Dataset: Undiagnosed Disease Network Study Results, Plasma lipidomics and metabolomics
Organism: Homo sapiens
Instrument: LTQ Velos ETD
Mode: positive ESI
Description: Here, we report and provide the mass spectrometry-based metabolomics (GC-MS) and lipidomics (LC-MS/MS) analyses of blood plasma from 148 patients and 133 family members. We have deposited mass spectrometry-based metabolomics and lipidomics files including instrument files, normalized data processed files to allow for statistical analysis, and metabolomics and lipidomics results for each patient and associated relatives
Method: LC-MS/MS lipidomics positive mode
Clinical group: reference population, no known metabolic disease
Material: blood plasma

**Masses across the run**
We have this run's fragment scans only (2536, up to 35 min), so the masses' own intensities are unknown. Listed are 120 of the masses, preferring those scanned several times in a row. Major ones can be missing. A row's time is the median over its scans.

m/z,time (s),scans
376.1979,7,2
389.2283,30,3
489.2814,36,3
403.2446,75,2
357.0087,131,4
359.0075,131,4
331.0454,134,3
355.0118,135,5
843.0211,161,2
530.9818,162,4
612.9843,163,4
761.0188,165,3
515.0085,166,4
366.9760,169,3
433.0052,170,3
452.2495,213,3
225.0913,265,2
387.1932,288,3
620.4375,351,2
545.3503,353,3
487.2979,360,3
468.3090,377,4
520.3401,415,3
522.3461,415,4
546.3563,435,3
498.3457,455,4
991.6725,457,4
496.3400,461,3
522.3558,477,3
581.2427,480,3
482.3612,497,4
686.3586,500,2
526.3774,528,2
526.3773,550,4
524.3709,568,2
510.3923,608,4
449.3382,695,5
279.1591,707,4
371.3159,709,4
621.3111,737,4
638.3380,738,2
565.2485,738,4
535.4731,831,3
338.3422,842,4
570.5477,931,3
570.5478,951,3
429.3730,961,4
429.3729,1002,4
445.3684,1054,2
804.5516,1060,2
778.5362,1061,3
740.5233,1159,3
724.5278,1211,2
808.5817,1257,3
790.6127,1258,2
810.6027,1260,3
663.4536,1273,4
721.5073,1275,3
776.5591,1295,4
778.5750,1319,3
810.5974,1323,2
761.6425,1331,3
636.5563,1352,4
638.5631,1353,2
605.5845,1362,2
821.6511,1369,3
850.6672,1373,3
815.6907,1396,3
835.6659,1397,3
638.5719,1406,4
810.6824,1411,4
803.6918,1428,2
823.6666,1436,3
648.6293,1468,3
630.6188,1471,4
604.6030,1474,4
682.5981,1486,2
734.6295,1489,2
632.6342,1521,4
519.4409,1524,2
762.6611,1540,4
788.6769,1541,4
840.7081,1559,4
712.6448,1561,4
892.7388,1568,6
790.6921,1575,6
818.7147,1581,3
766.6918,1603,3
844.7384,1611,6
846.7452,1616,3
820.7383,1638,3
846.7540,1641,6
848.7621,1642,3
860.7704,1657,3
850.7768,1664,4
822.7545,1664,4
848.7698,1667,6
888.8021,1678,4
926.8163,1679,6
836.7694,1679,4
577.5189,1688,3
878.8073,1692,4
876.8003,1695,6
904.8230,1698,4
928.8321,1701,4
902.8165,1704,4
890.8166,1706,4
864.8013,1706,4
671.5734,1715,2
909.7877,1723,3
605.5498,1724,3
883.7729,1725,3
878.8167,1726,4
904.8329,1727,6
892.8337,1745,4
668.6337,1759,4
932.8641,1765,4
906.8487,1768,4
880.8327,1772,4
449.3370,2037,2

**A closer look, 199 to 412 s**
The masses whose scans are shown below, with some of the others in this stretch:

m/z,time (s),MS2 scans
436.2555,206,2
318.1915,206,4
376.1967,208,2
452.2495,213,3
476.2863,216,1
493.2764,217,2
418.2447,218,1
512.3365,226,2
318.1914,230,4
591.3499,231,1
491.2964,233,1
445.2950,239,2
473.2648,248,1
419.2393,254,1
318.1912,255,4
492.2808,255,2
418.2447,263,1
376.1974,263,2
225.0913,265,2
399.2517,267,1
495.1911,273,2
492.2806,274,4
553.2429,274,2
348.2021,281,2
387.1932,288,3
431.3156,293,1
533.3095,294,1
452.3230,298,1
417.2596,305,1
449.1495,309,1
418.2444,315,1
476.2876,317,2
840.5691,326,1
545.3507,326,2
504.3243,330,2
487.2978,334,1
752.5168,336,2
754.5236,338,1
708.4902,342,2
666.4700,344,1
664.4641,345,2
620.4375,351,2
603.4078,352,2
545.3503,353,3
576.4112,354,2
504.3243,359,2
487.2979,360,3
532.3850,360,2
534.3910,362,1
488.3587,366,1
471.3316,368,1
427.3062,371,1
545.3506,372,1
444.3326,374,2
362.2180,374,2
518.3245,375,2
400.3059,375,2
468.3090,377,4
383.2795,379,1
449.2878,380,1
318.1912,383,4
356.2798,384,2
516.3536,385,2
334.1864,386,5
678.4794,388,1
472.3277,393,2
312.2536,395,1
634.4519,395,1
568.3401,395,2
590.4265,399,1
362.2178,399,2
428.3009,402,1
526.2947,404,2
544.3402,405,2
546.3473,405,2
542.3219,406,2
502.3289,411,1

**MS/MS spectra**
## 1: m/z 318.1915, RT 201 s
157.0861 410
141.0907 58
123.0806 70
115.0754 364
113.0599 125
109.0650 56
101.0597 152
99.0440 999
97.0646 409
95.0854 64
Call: Ion C15H28NO6+, likely [M+NH4]+ of C15H24O6; structure open.
Peaks: 157.0861: C8H13O3+ | 141.0907: C8H13O2+ | 123.0806: C8H11O+ | 115.0754: C6H11O2+ | 113.0599: C6H9O2+ | 109.0650: C7H9O+ | 101.0597: C5H9O2+ | 99.0440: C5H7O2+ | 97.0646: C6H9O+ | 95.0854: C7H11+

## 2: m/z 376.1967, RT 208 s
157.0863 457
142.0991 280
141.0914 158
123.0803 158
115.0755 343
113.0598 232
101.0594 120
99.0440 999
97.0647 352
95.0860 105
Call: Ion formula C17H30NO8+; adduct and structure open.
Peaks: 157.0863: C8H13O3+ | 141.0914: C8H13O2+ | 123.0803: C8H11O+ | 115.0755: C6H11O2+ | 113.0598: C6H9O2+ | 101.0594: C5H9O2+ | 99.0440: C5H7O2+ | 97.0647: C6H9O+ | 95.0860: C7H11+

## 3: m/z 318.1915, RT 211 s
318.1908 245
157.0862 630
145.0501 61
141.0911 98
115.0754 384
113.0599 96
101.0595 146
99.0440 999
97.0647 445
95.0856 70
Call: Ion formula C15H28NO6+; adduct and structure open.
Peaks: 318.1908: precursor | 157.0862: C8H13O3+ | 145.0501: C6H9O4+ | 141.0911: C8H13O2+ | 115.0754: C6H11O2+ | 113.0599: C6H9O2+ | 101.0595: C5H9O2+ | 99.0440: C5H7O2+ | 97.0647: C6H9O+ | 95.0856: C7H11+

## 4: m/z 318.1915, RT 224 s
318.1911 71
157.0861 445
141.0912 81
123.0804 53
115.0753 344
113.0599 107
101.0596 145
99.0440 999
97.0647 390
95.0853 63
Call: Ion C15H28NO6+, likely [M+NH4]+ of C15H24O6; structure open.
Peaks: 318.1911: precursor | 157.0861: C8H13O3+ | 141.0912: C8H13O2+ | 123.0804: C8H11O+ | 115.0753: C6H11O2+ | 113.0599: C6H9O2+ | 101.0596: C5H9O2+ | 99.0440: C5H7O2+ | 97.0647: C6H9O+ | 95.0853: C7H11+

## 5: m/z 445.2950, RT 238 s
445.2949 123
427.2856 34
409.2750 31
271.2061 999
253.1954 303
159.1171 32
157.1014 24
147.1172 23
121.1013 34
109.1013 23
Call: Ion C27H41O5+, likely [M+H]+ of C27H40O5; structure open. Likely class: Steroids and steroid derivatives.
Peaks: 445.2949: precursor | 271.2061: C19H27O+ | 253.1954: C19H25+

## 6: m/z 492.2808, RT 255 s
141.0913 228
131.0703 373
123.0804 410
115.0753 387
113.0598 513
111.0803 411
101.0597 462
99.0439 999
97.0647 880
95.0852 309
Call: Ion formula C23H42NO10+; adduct and structure open.
Peaks: 141.0913: C8H13O2+ | 131.0703: C6H11O3+ | 123.0804: C8H11O+ | 115.0753: C6H11O2+ | 113.0598: C6H9O2+ | 111.0803: C7H11O+ | 101.0597: C5H9O2+ | 99.0439: C5H7O2+ | 97.0647: C6H9O+ | 95.0852: C7H11+

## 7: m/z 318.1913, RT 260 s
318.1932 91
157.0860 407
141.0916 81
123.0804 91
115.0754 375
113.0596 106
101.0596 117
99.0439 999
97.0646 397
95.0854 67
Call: Ion formula C15H28NO6+; adduct and structure open.
Peaks: 318.1932: precursor | 157.0860: C8H13O3+ | 141.0916: C8H13O2+ | 123.0804: C8H11O+ | 115.0754: C6H11O2+ | 113.0596: C6H9O2+ | 101.0596: C5H9O2+ | 99.0439: C5H7O2+ | 97.0646: C6H9O+ | 95.0854: C7H11+

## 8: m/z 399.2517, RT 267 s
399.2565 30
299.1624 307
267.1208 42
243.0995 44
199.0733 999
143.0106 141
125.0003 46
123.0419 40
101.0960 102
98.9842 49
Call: C18H39O7P, [M+H]+: Tri(butoxyethyl)phosphate or an isomer (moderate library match). CCCCOCCOP(=O)(OCCOCCCC)OCCOCCCC.
Peaks: 299.1624: C12H28O6P+ | 243.0995: C8H20O6P+ | 199.0733: C6H16O5P+ | 143.0106: C2H8O5P+ | 125.0003: C2H6O4P+ | 101.0960: C6H13O+ | 98.9842: H4O4P+

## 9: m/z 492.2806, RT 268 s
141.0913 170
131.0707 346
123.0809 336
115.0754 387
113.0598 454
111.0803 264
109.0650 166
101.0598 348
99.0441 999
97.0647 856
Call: Ion formula C23H42NO10+; adduct and structure open.
Peaks: 141.0913: C8H13O2+ | 131.0707: C6H11O3+ | 123.0809: C8H11O+ | 115.0754: C6H11O2+ | 113.0598: C6H9O2+ | 111.0803: C7H11O+ | 109.0650: C7H9O+ | 101.0598: C5H9O2+ | 99.0441: C5H7O2+ | 97.0647: C6H9O+

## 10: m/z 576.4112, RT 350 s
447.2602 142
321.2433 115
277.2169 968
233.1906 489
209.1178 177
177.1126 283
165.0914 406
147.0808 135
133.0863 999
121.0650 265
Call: [M+NH4]+ of C30H54O9; best candidate, uncertain: Anapoe-X-114, CC(C)(C)CC(C)(C)c1ccc(OCCOCCOCCOCCOCCOCCOCCOCCO)cc1. Likely class: Benzene and substituted derivatives.
Peaks: 447.2602: C22H39O9+ | 277.2169: C18H29O2+ | 233.1906: C16H25O+ | 209.1178: C12H17O3+ | 177.1126: C8H17O4+ | 165.0914: C10H13O2+ | 147.0808: C10H11O+ | 133.0863: C6H13O3+ | 121.0650: C8H9O+
Possible structures for C30H54O9 [M+NH4]+ (probability): Anapoe-X-114, CC(C)(C)CC(C)(C)c1ccc(OCCOCCOCCOCCOCCOCCOCCOCCO)cc1 0.61 | something else 0.39

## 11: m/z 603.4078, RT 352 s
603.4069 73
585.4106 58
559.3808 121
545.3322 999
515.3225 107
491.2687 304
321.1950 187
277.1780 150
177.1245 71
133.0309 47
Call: Ion C32H59O10+, likely [M+H]+ of C32H58O10; structure open. A better scan would help confirm this.
Peaks: 603.4069: precursor | 545.3322: C28H49O10+ loss of C4H10 | 515.3225: C27H47O9+ loss of C5H12O
Possible structures for C32H58O10 [M+H]+ (probability): Igepal CA, CC(C)(C)CC(C)(C)c1ccc(OCCOCCOCCOCCOCCOCCOCCOCCOCCO)cc1 0.21 | CCCCCCCCc1ccc(OCCOCCOCCOCCOCCOCCOCCOCCOCCO)cc1 0.08 | something else 0.71

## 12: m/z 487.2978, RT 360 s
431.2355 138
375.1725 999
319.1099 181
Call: [M+H]+ of C29H43O4P; best candidate, uncertain: CC(C)(C)c1cc2c(c(C(C)(C)C)c1)OP(=O)(O)Oc1c(cc(C(C)(C)C)cc1C(C)(C)C)C2. Likely class: Organic phosphoric acids and derivatives.
Peaks: 431.2355: C25H36O4P+ loss of C4H8 | 375.1725: C21H28O4P+ | 319.1099: C17H20O4P+
Possible structures for C29H43O4P [M+H]+ (probability): CC(C)(C)c1cc2c(c(C(C)(C)C)c1)OP(=O)(O)Oc1c(cc(C(C)(C)C)cc1C(C)(C)C)C2 0.54 | CC(C)(C)c1ccc2c(C(C)(C)C)c1Cc1c(C(C)(C)C)ccc(c1C(C)(C)C)OP(=O)(O)O2 0.04 | COP1(=O)Oc2c(cc(C(C)(C)C)cc2C(C)(C)C)-c2cc(C(C)(C)C)cc(C(C)(C)C)c2O1 0.04 | CC(C)(C)c1cc2c(c(C(C)(C)C)c1)Cc1c(cc(C(C)(C)C)cc1C(C)(C)C)OP(=O)(O)O2 0.04 | something else 0.34

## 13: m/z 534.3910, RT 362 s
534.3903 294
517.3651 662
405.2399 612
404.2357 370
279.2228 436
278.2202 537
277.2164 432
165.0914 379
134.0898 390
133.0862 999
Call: Ion formula probably C28H54NO8+. The selected precursor is its M+2 isotope peak.

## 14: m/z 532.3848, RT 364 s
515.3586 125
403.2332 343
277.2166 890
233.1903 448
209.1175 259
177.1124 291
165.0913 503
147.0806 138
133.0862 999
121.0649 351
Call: [M+NH4]+ of C28H50O8, probably CC(C)(C)CC(C)(C)c1ccc(OCCOCCOCCOCCOCCOCCOCCO)cc1. Likely class: Benzene and substituted derivatives.
Peaks: 515.3586: C28H51O8+ loss of NH3 | 403.2332: C20H35O8+ | 277.2166: C18H29O2+ | 233.1903: C16H25O+ | 209.1175: C12H17O3+ | 165.0913: C10H13O2+ | 147.0806: C10H11O+ | 121.0649: C8H9O+
Possible structures for C28H50O8 [M+NH4]+ (probability): CC(C)(C)CC(C)(C)c1ccc(OCCOCCOCCOCCOCCOCCOCCO)cc1 0.73 | something else 0.27

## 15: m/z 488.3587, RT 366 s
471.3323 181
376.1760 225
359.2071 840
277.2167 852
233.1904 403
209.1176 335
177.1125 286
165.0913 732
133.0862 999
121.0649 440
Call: [M+NH4]+ of C26H46O7, probably CC(C)(C)CC(C)(C)c1ccc(OCCOCCOCCOCCOCCOCCO)cc1. Likely class: Benzene and substituted derivatives.
Peaks: 471.3323: C26H47O7+ loss of NH3 | 359.2071: C18H31O7+ | 233.1904: C16H25O+ | 209.1176: C12H17O3+ | 165.0913: C10H13O2+ | 121.0649: C8H9O+
Possible structures for C26H46O7 [M+NH4]+ (probability): CC(C)(C)CC(C)(C)c1ccc(OCCOCCOCCOCCOCCOCCO)cc1 0.73 | something else 0.27

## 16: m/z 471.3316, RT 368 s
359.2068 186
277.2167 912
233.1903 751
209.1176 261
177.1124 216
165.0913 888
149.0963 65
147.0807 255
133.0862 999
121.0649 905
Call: Comes out with scan 15, and the two masses fit one molecule, C26H46O7, as [M+NH4]+ there and [M+H]+ here. [M+H]+ of C26H46O7; best candidate, uncertain: CC(C)(C)CC(C)(C)c1ccc(OCCOCCOCCOCCOCCOCCO)cc1. Likely class: Benzene and substituted derivatives.
Peaks: 359.2068: C18H31O7+ | 277.2167: C18H29O2+ | 233.1903: C16H25O+ | 209.1176: C12H17O3+ | 165.0913: C10H13O2+ | 149.0963: C10H13O+ | 147.0807: C10H11O+ | 121.0649: C8H9O+
Possible structures for C26H46O7 [M+H]+ (probability): CC(C)(C)CC(C)(C)c1ccc(OCCOCCOCCOCCOCCOCCO)cc1 0.67 | something else 0.33

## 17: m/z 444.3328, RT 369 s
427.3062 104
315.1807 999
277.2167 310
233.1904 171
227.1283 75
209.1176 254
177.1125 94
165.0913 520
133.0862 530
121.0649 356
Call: [M+NH4]+ of C24H42O6, probably CC(C)(C)CC(C)(C)c1ccc(OCCOCCOCCOCCOCCO)cc1.
Peaks: 427.3062: C24H43O6+ loss of NH3 | 315.1807: C16H27O6+ | 233.1904: C16H25O+ | 227.1283: C12H19O4+ | 209.1176: C12H17O3+ | 165.0913: C10H13O2+ | 121.0649: C8H9O+
Possible structures for C24H42O6 [M+NH4]+ (probability): CC(C)(C)CC(C)(C)c1ccc(OCCOCCOCCOCCOCCO)cc1 0.71 | CCCCCC(C)(C)c1ccc(OCCOCCOCCOCCOCCO)cc1 0.04 | something else 0.25

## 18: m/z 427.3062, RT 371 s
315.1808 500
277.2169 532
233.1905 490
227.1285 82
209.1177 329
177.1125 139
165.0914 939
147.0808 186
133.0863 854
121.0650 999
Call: Comes out with scan 17, and together they fit one molecule, C24H42O6, as [M+NH4]+ there and [M+H]+ here. [M+H]+ of C24H42O6; best candidate, uncertain: CC(C)(C)CC(C)(C)c1ccc(OCCOCCOCCOCCOCCO)cc1. Likely class: Benzene and substituted derivatives.
Peaks: 315.1808: C16H27O6+ | 277.2169: C18H29O2+ | 233.1905: C16H25O+ | 227.1285: C12H19O4+ | 209.1177: C12H17O3+ | 165.0914: C10H13O2+ | 147.0808: C10H11O+ | 121.0650: C8H9O+
Possible structures for C24H42O6 [M+H]+ (probability): CC(C)(C)CC(C)(C)c1ccc(OCCOCCOCCOCCOCCO)cc1 0.69 | CCCCCC(C)(C)c1ccc(OCCOCCOCCOCCOCCO)cc1 0.04 | something else 0.27

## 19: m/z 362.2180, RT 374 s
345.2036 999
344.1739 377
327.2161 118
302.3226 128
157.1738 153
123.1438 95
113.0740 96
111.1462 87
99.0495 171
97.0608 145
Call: Ion formula C17H32NO7+; adduct and structure open. A better scan would help confirm this.

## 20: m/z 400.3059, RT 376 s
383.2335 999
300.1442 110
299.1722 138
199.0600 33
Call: Ion formula probably C22H42NO5+. A better scan would help confirm this. Much of the strong signal is not assigned to this ion.

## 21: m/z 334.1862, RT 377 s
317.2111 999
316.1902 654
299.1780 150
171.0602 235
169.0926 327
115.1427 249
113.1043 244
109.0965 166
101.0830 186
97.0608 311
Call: Ion formula C15H28NO7+; adduct and structure open. A better scan would help confirm this.

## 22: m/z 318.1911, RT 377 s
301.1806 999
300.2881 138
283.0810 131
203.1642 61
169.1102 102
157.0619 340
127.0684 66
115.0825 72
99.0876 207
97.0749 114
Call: Ion formula C15H28NO6+; adduct and structure open. A better scan would help confirm this. Much of the strong signal is not assigned to this ion.

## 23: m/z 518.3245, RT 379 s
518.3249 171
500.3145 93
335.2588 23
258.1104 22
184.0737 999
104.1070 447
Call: lysophosphatidylcholine; LPC 18:3; C26H48NO7P; [M+H]+. Double-bond position and branching are not determined.
Peaks: 518.3249: precursor | 500.3145: C26H47NO6P+ loss of H2O | 184.0737: C5H15NO4P+ | 104.1070: C5H14NO+

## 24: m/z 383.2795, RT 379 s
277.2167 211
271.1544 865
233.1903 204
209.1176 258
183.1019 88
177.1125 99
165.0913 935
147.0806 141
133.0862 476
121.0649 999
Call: Ion formula C22H39O5+; adduct and structure open. Likely class: Benzene and substituted derivatives.
Peaks: 277.2167: C18H29O2+ | 271.1544: C14H23O5+ | 233.1903: C16H25O+ | 209.1176: C12H17O3+ | 183.1019: C10H15O3+ | 165.0913: C10H13O2+ | 147.0806: C10H11O+ | 121.0649: C8H9O+

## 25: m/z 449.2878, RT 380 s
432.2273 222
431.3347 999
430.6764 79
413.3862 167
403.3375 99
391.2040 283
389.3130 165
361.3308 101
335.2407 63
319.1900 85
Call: Ion formula C24H42NaO6+; adduct and structure open. This ion alone may not settle the call.

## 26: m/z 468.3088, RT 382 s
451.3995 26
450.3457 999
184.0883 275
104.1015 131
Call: Ion formula C22H47NO7P+; adduct and structure open. A better scan would help confirm this. Much of the strong signal is not assigned to this ion.

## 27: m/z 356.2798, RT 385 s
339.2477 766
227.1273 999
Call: Ion C20H38NO4+, likely [M+NH4]+ of C20H34O4; structure open.
Peaks: 227.1273: C12H19O4+
Possible structures for C20H34O4 [M+NH4]+ (probability): CC(C)(C)CC(C)(C)c1ccc(OCCOCCOCCO)cc1 0.44 | dioctyl but-2-ynedioate, CCCCCCCCOC(=O)C#CC(=O)OCCCCCCCC 0.05 | bis(6-methylheptyl) but-2-ynedioate, CC(C)CCCCCOC(=O)C#CC(=O)OCCCCCC(C)C 0.05 | bis(2-ethylhexyl) but-2-ynedioate, CCCCC(CC)COC(=O)C#CC(=O)OCC(CC)CCCC 0.04 | 3,4-dioctoxycyclobut-3-ene-1,2-dione, CCCCCCCCOc1c(OCCCCCCCC)c(=O)c1=O 0.03 | something else 0.39

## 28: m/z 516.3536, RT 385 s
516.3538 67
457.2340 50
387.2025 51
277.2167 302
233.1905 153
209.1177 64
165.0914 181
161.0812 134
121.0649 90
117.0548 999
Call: Ion C27H50NO8+, likely [M+NH4]+ of C27H46O8; structure open. Likely class: Benzene and substituted derivatives.
Peaks: 516.3538: precursor | 387.2025: C19H31O8+ | 277.2167: C18H29O2+ | 233.1905: C16H25O+ | 209.1177: C12H17O3+ | 165.0914: C10H13O2+ | 161.0812: C7H13O4+ | 121.0649: C8H9O+ | 117.0548: C5H9O3+
Possible structures for C27H46O8 [M+NH4]+ (probability): COC(=O)COCCOCCOCCOCCOCCOc1ccc(C(C)(C)CC(C)(C)C)cc1 (in silico) 0.23 | something else 0.77

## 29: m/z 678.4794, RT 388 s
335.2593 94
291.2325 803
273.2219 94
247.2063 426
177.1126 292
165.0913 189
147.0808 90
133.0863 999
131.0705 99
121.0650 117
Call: [M+NH4]+ of C35H64O11; a weak lead is CCCCCCCCCc1ccc(OCCOCCOCCOCCOCCOCCOCCOCCOCCOCCO)cc1 or something close to it. Likely class: Phenol ethers.
Peaks: 335.2593: C21H35O3+ | 291.2325: C19H31O2+ | 273.2219: C19H29O+ | 247.2063: C17H27O+ | 177.1126: C8H17O4+ | 165.0913: C10H13O2+ | 147.0808: C10H11O+ | 133.0863: C6H13O3+ | 131.0705: C6H11O3+ | 121.0650: C8H9O+
Possible structures for C35H64O11 [M+NH4]+ (probability): CCCCCCCCCc1ccc(OCCOCCOCCOCCOCCOCCOCCOCCOCCOCCO)cc1 0.34 | CC(C)CC(C)CC(C)c1ccc(OCCOCCOCCOCCOCCOCCOCCOCCOCCOCCO)cc1 0.06 | CCC(C)CCC(CC)c1ccc(OCCOCCOCCOCCOCCOCCOCCOCCOCCOCCO)cc1 0.06 | CCCCCCC(C)(C)c1ccc(OCCOCCOCCOCCOCCOCCOCCOCCOCCOCCO)cc1 0.04 | CC(C)CCCCCCc1ccc(OCCOCCOCCOCCOCCOCCOCCOCCOCCOCCO)cc1 0.03 | something else 0.47

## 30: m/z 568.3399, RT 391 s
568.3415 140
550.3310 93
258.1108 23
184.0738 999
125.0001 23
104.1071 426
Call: LPC 22:6, C30H50NO7P, [M+H]+; lysophosphatidylcholine by its class-specific fragments.
Peaks: 568.3415: precursor | 550.3310: C30H49NO6P+ loss of H2O | 184.0738: C5H15NO4P+ | 104.1071: C5H14NO+

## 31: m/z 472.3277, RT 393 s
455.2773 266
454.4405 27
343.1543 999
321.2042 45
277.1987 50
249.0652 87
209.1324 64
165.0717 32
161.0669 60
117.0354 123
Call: Ion formula C25H46NO7+; adduct and structure open. A better scan would help confirm this. Much of the strong signal is not assigned to this ion.

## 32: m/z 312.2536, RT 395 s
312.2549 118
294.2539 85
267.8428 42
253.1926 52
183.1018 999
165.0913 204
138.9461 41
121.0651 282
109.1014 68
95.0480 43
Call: Ion formula probably C18H34NO3+. A better scan would help confirm this.
Peaks: 312.2549: precursor | 183.1018: C10H15O3+ | 165.0913: C10H13O2+ | 121.0651: C8H9O+ | 109.1014: C8H13+

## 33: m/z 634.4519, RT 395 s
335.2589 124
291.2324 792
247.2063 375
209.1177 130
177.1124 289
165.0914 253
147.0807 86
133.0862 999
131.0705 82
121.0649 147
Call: [M+NH4]+ of C33H60O10; best candidate, uncertain: Nonoxynol-9, CCCCCCCCCc1ccc(OCCOCCOCCOCCOCCOCCOCCOCCOCCO)cc1. Likely class: Phenol ethers.
Peaks: 335.2589: C21H35O3+ | 291.2324: C19H31O2+ | 247.2063: C17H27O+ | 209.1177: C12H17O3+ | 177.1124: C8H17O4+ | 165.0914: C10H13O2+ | 147.0807: C10H11O+ | 133.0862: C6H13O3+ | 131.0705: C6H11O3+ | 121.0649: C8H9O+
Possible structures for C33H60O10 [M+NH4]+ (probability): Nonoxynol-9, CCCCCCCCCc1ccc(OCCOCCOCCOCCOCCOCCOCCOCCOCCO)cc1 0.52 | CCC(C)CCC(CC)c1ccc(OCCOCCOCCOCCOCCOCCOCCOCCOCCO)cc1 0.07 | CCC(C)CC(C)(CC)c1ccc(OCCOCCOCCOCCOCCOCCOCCOCCOCCO)cc1 0.06 | CCCCCCC(C)(C)c1ccc(OCCOCCOCCOCCOCCOCCOCCOCCOCCO)cc1 0.05 | something else 0.30

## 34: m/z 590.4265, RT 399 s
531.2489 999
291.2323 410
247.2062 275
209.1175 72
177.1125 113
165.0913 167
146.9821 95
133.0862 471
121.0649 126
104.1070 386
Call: Ion formula C31H60NO9+; adduct and structure open. Likely class: Phenol ethers.
Peaks: 291.2323: C19H31O2+ | 247.2062: C17H27O+ | 209.1175: C12H17O3+ | 165.0913: C10H13O2+ | 121.0649: C8H9O+

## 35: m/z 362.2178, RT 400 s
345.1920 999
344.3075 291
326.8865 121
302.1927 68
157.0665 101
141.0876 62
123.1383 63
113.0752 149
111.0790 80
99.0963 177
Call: Ion C17H32NO7+, likely [M+NH4]+ of C17H28O7; structure open. A better scan would help confirm this.
Peaks: 345.1920: C17H29O7+ loss of NH3

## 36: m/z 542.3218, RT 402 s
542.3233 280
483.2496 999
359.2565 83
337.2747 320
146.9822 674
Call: Ion C26H50NNaO7P+, likely [M+Na]+ of C26H50NO7P; structure open. Likely class: Glycerophospholipids.
Peaks: 542.3233: precursor | 483.2496: C23H41NaO7P+ loss of C3H9N | 359.2565: C21H36NaO3+ | 337.2747: C21H37O3+ | 146.9822: C2H5NaO4P+

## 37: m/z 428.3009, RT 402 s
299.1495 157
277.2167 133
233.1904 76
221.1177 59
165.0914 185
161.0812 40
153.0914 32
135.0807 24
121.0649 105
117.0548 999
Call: Ion formula C23H42NO6+; adduct and structure open. Likely class: Benzene and substituted derivatives.
Peaks: 299.1495: C15H23O6+ | 277.2167: C18H29O2+ | 233.1904: C16H25O+ | 221.1177: C13H17O3+ | 165.0914: C10H13O2+ | 161.0812: C7H13O4+ | 121.0649: C8H9O+ | 117.0548: C5H9O3+

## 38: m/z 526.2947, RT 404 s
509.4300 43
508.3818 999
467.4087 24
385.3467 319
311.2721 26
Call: Ion formula C27H45NO7P+; adduct and structure open. A better scan would help confirm this.

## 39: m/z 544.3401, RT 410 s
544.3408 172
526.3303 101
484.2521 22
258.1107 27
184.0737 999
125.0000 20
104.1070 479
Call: Fragments are those of a lysophosphatidylcholine. Mass fits LPC 20:4, C28H50NO7P, as [M+H]+. The chain is known only by its carbons and double bonds.
Peaks: 544.3408: precursor | 526.3303: C28H49NO6P+ loss of H2O | 184.0737: C5H15NO4P+ | 104.1070: C5H14NO+

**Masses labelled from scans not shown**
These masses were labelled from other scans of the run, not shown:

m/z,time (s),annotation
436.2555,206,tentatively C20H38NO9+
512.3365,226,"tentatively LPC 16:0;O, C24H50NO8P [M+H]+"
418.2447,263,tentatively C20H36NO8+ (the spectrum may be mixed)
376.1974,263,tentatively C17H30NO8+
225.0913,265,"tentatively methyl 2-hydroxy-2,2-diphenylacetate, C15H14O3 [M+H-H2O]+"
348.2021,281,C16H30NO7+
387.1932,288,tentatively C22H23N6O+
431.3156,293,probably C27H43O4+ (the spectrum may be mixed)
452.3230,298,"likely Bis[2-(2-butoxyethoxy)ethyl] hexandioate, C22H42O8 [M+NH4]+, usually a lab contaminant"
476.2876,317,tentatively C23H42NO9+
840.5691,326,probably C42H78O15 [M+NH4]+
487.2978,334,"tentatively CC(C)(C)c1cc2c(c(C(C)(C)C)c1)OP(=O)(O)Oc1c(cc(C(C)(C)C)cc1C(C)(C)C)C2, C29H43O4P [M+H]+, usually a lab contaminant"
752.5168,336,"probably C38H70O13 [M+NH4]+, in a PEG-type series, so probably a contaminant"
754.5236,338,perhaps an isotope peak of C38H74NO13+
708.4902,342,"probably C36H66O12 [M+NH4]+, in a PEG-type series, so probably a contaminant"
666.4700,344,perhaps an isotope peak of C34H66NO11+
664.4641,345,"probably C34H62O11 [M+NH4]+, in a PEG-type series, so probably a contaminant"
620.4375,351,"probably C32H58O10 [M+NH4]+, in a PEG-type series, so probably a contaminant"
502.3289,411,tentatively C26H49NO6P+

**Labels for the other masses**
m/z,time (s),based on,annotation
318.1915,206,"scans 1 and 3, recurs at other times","probably C15H24O6 [M+NH4]+ (perhaps background, or a peak's tail)"
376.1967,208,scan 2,C17H30NO8+
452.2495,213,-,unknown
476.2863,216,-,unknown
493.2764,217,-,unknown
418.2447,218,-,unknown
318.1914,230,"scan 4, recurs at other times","probably C15H24O6 [M+NH4]+ (perhaps background, or a peak's tail)"
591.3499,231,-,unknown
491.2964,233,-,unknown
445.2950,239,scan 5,probably C27H40O5 [M+H]+
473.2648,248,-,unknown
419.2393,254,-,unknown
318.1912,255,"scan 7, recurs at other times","C15H28NO6+ (perhaps background, or a peak's tail)"
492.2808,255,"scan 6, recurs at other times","C23H42NO10+ (perhaps background, or a peak's tail)"
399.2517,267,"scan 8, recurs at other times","tentatively Tri(butoxyethyl)phosphate or an isomer, C18H39O7P [M+H]+, usually a lab contaminant (perhaps background, or a peak's tail)"
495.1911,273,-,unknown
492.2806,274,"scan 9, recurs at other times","C23H42NO10+ (perhaps background, or a peak's tail)"
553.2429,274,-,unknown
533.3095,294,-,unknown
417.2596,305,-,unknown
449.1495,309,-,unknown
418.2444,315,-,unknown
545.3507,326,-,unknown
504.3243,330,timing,"probably [M+NH4]+ of the molecule that gives 487.2978 (C29H43O4P), usually a lab contaminant"
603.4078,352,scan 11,probably C32H58O10 [M+H]+
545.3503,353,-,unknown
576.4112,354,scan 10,"tentatively Anapoe-X-114, C30H54O9 [M+NH4]+, usually a lab contaminant"
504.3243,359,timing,"probably [M+NH4]+ of the molecule that gives 487.2979 (C29H43O4P), usually a lab contaminant"
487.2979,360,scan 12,"tentatively CC(C)(C)c1cc2c(c(C(C)(C)C)c1)OP(=O)(O)Oc1c(cc(C(C)(C)C)cc1C(C)(C)C)C2, C29H43O4P [M+H]+, usually a lab contaminant"
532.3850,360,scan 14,"likely CC(C)(C)CC(C)(C)c1ccc(OCCOCCOCCOCCOCCOCCOCCO)cc1, C28H50O8 [M+NH4]+, usually a lab contaminant"
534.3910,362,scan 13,perhaps an isotope peak of C28H54NO8+
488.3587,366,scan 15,"likely CC(C)(C)CC(C)(C)c1ccc(OCCOCCOCCOCCOCCOCCO)cc1, C26H46O7 [M+NH4]+, usually a lab contaminant"
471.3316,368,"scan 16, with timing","probably [M+H]+ of the molecule that gives 488.3587 (C26H46O7), usually a lab contaminant"
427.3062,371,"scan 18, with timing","probably [M+H]+ of the molecule that gives 444.3326 (likely CC(C)(C)CC(C)(C)c1ccc(OCCOCCOCCOCCOCCO)cc1), usually a lab contaminant"
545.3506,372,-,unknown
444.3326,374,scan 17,"likely CC(C)(C)CC(C)(C)c1ccc(OCCOCCOCCOCCOCCO)cc1, C24H42O6 [M+NH4]+, usually a lab contaminant"
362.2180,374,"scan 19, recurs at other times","probably C17H32NO7+ (perhaps background, or a peak's tail)"
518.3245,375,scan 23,"LPC 18:3, C26H48NO7P [M+H]+"
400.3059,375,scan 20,"tentatively C22H42NO5+ (the spectrum may be mixed), in a PEG-type series, so probably a contaminant"
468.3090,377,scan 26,probably C22H47NO7P+ (the spectrum may be mixed)
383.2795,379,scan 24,C22H39O5+
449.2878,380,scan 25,probably C24H42NaO6+
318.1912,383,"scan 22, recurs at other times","probably C15H28NO6+ (the spectrum may be mixed) (perhaps background, or a peak's tail)"
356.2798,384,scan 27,"probably C20H34O4 [M+NH4]+, in a PEG-type series, so probably a contaminant"
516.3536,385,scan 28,probably C27H46O8 [M+NH4]+
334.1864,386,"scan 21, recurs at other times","probably C15H28NO7+ (perhaps background, or a peak's tail)"
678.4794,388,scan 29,"tentatively CCCCCCCCCc1ccc(OCCOCCOCCOCCOCCOCCOCCOCCOCCOCCO)cc1 or an isomer, C35H64O11 [M+NH4]+, usually a lab contaminant"
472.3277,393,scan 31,probably C25H46NO7+ (the spectrum may be mixed)
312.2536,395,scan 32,"tentatively C18H34NO3+, in a PEG-type series, so probably a contaminant"
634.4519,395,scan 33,"tentatively Nonoxynol-9, C33H60O10 [M+NH4]+, usually a lab contaminant"
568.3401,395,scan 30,"LPC 22:6, C30H50NO7P [M+H]+"
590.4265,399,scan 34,C31H60NO9+
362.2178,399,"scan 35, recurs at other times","probably C17H28O7 [M+NH4]+ (perhaps background, or a peak's tail)"
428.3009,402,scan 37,C23H42NO6+
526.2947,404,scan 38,probably C27H45NO7P+
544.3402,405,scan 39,"LPC 20:4, C28H50NO7P [M+H]+"
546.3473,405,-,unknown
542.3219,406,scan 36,probably C26H50NO7P [M+Na]+

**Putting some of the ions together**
- At 334 s, 2 masses probably come from one molecule, tentatively CC(C)(C)c1cc2c(c(C(C)(C)C)c1)OP(=O)(O)Oc1c(cc(C(C)(C)C)cc1C(C)(C)C)C2 (C29H43O4P), usually a lab contaminant: 487.2978 [M+H]+ and 504.3243 [M+NH4]+.
- At 360 s, 2 masses probably come from one molecule, tentatively CC(C)(C)c1cc2c(c(C(C)(C)C)c1)OP(=O)(O)Oc1c(cc(C(C)(C)C)cc1C(C)(C)C)C2 (C29H43O4P), usually a lab contaminant: 487.2979 [M+H]+ and 504.3243 [M+NH4]+.
- At 366 s, 2 masses probably come from one molecule, likely CC(C)(C)CC(C)(C)c1ccc(OCCOCCOCCOCCOCCOCCO)cc1 (C26H46O7), usually a lab contaminant: 488.3587 [M+NH4]+ and 471.3316 [M+H]+.
- At 374 s, 2 masses probably come from one molecule, likely CC(C)(C)CC(C)(C)c1ccc(OCCOCCOCCOCCOCCO)cc1 (C24H42O6), usually a lab contaminant: 444.3326 [M+NH4]+ and 427.3062 [M+H]+.